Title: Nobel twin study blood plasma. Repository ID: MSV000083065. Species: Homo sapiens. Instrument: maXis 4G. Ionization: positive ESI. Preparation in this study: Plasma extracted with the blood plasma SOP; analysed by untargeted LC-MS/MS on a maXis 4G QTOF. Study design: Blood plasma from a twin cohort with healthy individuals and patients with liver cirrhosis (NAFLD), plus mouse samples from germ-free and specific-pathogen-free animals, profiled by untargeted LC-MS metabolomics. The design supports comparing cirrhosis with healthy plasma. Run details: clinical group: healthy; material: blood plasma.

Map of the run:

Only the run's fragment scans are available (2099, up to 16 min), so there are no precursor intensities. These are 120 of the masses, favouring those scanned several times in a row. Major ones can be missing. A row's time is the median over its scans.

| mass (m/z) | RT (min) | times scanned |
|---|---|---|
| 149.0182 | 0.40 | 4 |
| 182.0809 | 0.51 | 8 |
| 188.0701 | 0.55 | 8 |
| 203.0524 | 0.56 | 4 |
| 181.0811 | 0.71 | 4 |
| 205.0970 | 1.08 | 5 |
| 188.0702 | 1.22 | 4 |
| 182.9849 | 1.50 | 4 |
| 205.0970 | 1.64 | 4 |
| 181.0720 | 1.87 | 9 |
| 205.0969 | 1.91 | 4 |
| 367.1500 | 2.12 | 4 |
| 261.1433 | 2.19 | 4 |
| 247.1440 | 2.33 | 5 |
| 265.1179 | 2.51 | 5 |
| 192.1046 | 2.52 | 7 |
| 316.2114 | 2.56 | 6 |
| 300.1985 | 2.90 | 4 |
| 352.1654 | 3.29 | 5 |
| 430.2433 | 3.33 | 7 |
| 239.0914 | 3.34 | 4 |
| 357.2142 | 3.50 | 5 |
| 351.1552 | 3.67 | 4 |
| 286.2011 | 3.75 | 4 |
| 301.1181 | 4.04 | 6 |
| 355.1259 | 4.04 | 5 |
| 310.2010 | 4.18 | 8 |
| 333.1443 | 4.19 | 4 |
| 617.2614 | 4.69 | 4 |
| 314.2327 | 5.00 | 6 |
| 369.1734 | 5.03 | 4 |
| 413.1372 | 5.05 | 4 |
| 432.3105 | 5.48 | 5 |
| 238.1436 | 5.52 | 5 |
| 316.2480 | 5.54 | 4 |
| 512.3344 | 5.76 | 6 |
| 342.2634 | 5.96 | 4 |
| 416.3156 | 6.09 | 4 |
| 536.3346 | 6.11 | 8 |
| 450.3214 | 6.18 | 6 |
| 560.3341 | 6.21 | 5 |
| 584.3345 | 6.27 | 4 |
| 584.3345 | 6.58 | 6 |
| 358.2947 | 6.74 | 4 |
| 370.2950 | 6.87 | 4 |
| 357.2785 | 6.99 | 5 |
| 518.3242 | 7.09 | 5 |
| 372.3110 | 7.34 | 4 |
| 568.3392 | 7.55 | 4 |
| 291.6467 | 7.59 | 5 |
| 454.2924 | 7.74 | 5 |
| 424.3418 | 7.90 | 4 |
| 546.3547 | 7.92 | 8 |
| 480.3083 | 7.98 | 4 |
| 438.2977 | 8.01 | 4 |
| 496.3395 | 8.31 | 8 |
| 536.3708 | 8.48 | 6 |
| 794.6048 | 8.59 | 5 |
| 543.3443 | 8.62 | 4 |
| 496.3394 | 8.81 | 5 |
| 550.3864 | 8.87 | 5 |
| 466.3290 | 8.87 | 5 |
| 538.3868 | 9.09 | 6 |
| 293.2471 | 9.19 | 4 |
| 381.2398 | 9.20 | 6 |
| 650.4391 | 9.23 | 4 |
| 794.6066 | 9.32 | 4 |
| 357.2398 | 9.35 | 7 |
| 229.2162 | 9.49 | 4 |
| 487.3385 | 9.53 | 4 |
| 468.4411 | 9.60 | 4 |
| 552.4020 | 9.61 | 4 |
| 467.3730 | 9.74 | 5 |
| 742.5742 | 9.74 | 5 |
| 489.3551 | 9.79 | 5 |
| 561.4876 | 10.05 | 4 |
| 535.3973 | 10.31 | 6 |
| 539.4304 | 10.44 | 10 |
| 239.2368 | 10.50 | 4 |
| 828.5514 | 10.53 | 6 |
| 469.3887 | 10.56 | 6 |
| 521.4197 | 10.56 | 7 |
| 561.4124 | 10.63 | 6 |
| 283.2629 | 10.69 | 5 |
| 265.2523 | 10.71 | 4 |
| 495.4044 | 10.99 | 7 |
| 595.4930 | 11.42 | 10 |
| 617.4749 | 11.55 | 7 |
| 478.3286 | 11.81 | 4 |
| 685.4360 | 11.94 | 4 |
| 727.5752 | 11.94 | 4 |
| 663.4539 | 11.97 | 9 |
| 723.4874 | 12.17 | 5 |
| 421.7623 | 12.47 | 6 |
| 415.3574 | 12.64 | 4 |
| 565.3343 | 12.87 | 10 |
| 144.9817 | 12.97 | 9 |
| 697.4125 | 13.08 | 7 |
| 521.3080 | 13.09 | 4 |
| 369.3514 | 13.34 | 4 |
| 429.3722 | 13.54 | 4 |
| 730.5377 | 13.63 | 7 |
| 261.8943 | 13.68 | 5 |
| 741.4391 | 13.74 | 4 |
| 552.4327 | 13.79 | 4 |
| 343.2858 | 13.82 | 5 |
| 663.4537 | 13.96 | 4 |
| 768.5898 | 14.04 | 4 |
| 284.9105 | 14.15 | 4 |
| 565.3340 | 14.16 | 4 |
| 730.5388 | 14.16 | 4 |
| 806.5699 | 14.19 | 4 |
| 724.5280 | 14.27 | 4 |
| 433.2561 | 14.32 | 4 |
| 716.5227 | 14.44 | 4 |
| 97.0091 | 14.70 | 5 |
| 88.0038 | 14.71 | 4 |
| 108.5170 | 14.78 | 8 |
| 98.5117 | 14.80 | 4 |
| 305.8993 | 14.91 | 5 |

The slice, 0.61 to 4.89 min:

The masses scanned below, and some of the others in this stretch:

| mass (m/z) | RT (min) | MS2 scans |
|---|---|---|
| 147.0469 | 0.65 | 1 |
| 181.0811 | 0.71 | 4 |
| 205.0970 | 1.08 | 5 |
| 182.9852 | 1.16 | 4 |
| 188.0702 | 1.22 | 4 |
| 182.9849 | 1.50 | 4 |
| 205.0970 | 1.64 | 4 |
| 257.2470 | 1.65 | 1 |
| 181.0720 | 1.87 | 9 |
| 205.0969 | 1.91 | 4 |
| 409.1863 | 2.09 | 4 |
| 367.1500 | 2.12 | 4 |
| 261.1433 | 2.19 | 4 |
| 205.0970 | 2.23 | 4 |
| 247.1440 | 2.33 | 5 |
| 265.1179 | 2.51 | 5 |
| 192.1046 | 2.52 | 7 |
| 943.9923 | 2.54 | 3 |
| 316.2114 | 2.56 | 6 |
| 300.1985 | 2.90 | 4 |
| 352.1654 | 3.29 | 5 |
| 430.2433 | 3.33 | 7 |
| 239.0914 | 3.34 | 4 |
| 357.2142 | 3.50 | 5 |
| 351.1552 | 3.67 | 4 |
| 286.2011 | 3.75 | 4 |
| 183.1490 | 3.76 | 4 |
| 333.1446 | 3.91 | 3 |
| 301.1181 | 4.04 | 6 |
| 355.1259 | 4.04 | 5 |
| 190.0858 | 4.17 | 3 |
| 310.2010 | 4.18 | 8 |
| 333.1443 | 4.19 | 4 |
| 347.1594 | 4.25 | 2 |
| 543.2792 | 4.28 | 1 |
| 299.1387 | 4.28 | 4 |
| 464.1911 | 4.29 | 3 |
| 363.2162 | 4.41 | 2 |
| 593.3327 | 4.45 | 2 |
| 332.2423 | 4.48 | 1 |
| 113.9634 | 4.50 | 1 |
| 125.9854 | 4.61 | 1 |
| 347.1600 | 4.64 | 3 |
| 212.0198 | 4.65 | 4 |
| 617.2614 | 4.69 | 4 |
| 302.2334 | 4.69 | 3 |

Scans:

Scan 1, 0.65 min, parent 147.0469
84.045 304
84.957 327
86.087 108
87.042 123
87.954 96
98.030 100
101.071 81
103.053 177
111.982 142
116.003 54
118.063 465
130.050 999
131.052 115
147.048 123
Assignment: Low-mass fragments fit 101.071 C4H9N2O+. No formula scored well. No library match.

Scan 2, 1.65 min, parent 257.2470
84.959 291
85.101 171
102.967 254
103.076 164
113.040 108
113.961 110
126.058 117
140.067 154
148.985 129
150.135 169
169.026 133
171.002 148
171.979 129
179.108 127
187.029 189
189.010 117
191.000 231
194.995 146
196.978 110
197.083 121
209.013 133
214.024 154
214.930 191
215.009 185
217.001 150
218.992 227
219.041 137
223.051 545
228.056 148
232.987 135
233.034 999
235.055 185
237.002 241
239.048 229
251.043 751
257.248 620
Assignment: Tentative composition C16H33O2+. Much of the strong signal is not assigned to this ion.

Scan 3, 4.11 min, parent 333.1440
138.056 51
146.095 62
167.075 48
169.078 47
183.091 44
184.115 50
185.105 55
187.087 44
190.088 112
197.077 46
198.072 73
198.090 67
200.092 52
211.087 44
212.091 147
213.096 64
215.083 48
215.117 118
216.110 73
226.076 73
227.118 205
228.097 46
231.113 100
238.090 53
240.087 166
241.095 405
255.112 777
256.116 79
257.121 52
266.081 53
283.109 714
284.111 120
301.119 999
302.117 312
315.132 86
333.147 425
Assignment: Ion C17H21N2O5+, likely [M+H]+ of C17H20N2O5; structure open.

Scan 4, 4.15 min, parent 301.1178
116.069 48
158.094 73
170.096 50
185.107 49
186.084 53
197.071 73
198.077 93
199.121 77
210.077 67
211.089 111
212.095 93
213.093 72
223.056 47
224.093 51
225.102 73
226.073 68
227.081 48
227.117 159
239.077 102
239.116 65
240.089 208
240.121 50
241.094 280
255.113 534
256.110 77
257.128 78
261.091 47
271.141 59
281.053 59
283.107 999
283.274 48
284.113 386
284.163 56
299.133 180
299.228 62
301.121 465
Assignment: Ion C16H17N2O4+, likely [M+H]+ of C16H16N2O4; structure open.
Peak assignments: 170.096 = C12H12N+ | 185.107 = C12H13N2+ | 197.071 = C12H9N2O+ | 225.102 = C14H13N2O+ loss of C2H4O3 | 227.081 = C13H11N2O2+ loss of C3H6O2 | 227.117 = C14H15N2O+ loss of C2H2O3 | 240.089 = C14H12N2O2+• | 255.113 = C15H15N2O2+ loss of CH2O2 | 257.128 = C15H17N2O2+ loss of CO2 | 283.107 = C16H15N2O3+ loss of H2O | 301.121 = C16H17N2O4+ precursor

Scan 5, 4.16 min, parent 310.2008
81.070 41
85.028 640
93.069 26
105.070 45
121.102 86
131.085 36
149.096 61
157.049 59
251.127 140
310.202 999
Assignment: Losses from the precursor: C3H9N to 251.127. Candidate ion formulas, none certain: C17H28NO4+, score 0.79. Assuming C17H28NO4+: fragments: 251.127 C14H19O4+, 157.049 C7H9O4+, 149.096 C10H13O+, 131.085 C10H11+, 121.102 C9H13+, 105.070 C8H9+, 93.069 C7H9+, 85.028 C4H5O2+, 81.070 C6H9+. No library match.

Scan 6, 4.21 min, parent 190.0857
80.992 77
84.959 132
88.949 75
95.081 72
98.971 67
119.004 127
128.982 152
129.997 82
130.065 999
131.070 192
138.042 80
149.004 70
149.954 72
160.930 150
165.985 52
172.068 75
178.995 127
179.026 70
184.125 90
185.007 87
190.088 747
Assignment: Losses from the precursor: C2H4O2 to 130.065. Low-mass fragments fit 130.065 C9H8N+. Commonly read as 130.065 (indole methylene), though other structures fit. Candidate ion formulas, none certain: C11H12NO2+, score 0.18. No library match.

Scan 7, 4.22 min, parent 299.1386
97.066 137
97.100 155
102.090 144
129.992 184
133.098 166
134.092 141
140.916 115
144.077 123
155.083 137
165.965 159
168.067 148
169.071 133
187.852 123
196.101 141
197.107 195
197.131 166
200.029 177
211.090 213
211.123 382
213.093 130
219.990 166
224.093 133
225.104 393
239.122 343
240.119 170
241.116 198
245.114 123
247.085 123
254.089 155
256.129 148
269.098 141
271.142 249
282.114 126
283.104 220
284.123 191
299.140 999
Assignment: Tentative composition C17H19N2O3+.

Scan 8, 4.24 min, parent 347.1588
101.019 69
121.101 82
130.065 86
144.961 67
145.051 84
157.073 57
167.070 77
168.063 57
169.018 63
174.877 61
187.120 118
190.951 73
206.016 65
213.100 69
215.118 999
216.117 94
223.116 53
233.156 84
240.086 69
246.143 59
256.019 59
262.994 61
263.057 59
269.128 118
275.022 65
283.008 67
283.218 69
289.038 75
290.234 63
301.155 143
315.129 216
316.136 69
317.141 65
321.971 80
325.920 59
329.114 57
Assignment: Low-mass fragments fit 145.051 C7H5N4+, 121.101 C9H13+. No formula scored well. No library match.

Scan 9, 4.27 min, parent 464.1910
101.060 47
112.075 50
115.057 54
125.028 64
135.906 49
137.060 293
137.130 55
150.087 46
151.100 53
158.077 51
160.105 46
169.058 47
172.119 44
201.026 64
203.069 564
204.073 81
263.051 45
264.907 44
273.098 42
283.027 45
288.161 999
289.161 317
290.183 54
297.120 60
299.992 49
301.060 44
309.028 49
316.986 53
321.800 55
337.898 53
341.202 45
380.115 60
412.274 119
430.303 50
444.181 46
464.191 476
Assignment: Tentative composition C23H30NO9+.

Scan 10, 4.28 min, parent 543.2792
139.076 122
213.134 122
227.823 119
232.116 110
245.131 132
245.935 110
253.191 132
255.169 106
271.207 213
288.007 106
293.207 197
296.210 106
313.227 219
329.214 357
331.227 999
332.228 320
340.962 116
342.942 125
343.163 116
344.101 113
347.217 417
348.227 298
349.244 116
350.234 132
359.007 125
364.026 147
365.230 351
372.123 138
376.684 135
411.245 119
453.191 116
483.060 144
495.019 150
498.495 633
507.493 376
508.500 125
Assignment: Ion formula C27H43O11+; adduct and structure open. A better scan would help confirm this. Much of the strong signal is not assigned to this ion.

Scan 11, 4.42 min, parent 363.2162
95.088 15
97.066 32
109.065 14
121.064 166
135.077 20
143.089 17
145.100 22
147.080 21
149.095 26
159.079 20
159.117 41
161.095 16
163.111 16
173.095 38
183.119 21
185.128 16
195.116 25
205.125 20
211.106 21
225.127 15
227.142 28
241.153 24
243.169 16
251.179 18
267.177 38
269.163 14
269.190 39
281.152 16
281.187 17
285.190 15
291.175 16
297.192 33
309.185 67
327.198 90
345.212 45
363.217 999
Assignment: Ion formula C21H31O5+; adduct and structure open. A better scan would help confirm this.

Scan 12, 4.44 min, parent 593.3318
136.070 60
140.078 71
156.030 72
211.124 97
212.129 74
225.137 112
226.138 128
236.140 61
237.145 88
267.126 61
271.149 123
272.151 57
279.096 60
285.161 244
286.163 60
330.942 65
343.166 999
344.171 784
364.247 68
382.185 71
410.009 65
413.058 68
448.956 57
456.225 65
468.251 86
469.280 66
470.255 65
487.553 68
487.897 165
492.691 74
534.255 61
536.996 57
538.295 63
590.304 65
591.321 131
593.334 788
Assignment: Ion formula C33H45N4O6+; adduct and structure open. A better scan would help confirm this.

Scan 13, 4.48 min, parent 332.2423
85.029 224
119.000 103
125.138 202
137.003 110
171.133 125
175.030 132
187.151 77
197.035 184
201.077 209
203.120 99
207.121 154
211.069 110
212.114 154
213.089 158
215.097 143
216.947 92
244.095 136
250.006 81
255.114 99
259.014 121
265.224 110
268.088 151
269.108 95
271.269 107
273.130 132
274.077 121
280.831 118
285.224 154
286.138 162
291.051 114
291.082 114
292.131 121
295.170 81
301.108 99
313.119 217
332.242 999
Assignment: Ion formula C17H34NO5+; adduct and structure open. A better scan would help confirm this. Much of the strong signal is not assigned to this ion.

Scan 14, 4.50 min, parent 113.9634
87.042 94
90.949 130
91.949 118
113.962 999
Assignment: Probably not a sample metabolite as such: iron adduct ion, FeC2H4NO+. A better scan would help confirm this.

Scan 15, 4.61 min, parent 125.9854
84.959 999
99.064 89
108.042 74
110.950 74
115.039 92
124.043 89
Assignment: Likely inorganic or metal-containing ion. A better scan would help confirm this.

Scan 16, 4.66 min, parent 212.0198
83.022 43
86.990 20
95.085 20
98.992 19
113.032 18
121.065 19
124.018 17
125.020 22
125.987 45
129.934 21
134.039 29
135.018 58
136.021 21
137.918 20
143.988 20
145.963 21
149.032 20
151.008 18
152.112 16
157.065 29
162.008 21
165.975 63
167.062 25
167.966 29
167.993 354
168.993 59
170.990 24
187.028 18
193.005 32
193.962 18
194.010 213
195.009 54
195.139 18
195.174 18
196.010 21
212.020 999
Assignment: Ion C9H10NOS2+, likely [M+H]+ of C9H9NOS2; structure open.
Structure candidates for C9H9NOS2 [M+H]+, most likely first: 2-(1,3-benzothiazol-2-ylsulfanyl)ethanol, OCCSc1nc2ccccc2s1 (0.42) | not listed (0.58)
Peak assignments: 86.990 = C3H3OS+ | 121.065 = C8H9O+ loss of CHNS2 | 167.993 = C7H6NS2+ loss of C2H4O | 194.010 = C9H8NS2+ loss of H2O | 212.020 = C9H10NOS2+ precursor

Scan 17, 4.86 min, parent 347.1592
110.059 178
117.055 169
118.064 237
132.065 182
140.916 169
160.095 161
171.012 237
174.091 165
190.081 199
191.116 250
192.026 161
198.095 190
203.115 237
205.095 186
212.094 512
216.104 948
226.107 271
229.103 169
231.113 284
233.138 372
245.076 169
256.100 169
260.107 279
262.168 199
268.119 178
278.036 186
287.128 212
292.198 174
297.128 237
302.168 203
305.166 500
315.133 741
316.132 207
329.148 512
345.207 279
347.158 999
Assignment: Tentative composition C18H23N2O5+. A better scan would help confirm this.

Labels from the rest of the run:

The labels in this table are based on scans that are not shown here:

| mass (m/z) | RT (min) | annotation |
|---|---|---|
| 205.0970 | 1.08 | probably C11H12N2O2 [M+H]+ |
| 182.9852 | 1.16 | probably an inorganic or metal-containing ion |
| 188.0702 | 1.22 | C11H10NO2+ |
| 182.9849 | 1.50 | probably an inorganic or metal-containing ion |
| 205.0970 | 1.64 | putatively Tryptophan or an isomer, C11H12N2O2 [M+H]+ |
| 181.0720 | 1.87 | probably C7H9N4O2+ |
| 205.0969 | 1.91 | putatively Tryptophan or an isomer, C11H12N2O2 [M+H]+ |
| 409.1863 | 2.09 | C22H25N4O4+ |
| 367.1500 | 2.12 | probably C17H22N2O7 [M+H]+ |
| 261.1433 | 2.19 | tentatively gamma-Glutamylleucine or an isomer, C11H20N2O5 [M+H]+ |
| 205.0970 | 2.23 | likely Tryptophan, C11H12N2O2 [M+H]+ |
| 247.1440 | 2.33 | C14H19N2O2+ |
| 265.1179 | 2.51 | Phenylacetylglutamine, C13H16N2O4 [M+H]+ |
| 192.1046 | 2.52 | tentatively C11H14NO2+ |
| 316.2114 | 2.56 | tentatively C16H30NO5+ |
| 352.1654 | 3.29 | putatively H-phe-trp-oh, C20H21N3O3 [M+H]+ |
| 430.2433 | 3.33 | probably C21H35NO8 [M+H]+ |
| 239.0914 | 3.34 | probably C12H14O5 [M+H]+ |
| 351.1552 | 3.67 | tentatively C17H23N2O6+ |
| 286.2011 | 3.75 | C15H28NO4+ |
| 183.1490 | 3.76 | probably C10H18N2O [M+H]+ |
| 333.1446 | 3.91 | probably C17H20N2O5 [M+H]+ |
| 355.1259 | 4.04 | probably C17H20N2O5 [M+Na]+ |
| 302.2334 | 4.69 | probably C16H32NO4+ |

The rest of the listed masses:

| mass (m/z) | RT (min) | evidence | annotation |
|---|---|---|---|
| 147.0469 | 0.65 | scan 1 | unlabelled |
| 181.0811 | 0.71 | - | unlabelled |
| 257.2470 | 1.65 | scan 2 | tentatively C16H33O2+ (the spectrum may be mixed) |
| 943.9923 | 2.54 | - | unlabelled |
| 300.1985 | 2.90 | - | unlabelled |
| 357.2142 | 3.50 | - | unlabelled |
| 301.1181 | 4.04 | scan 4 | probably C16H16N2O4 [M+H]+ |
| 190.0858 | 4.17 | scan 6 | unlabelled |
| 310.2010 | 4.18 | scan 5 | unlabelled |
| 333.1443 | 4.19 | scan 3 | probably C17H20N2O5 [M+H]+ |
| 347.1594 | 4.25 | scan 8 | unlabelled |
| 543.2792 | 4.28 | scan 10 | probably C27H43O11+ (the spectrum may be mixed) |
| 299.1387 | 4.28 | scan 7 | tentatively C17H19N2O3+ |
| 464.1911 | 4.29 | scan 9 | tentatively C23H30NO9+ |
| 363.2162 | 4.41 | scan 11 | probably C21H31O5+ |
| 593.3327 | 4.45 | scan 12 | probably C33H45N4O6+ |
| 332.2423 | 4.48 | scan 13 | probably C17H34NO5+ (the spectrum may be mixed) |
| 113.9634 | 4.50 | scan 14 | probably an iron adduct ion |
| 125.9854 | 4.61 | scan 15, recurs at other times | probably an inorganic or metal-containing ion (perhaps background, or a peak's tail) |
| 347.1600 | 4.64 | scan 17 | tentatively C18H23N2O5+ |
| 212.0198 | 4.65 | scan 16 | probably C9H9NOS2 [M+H]+ |
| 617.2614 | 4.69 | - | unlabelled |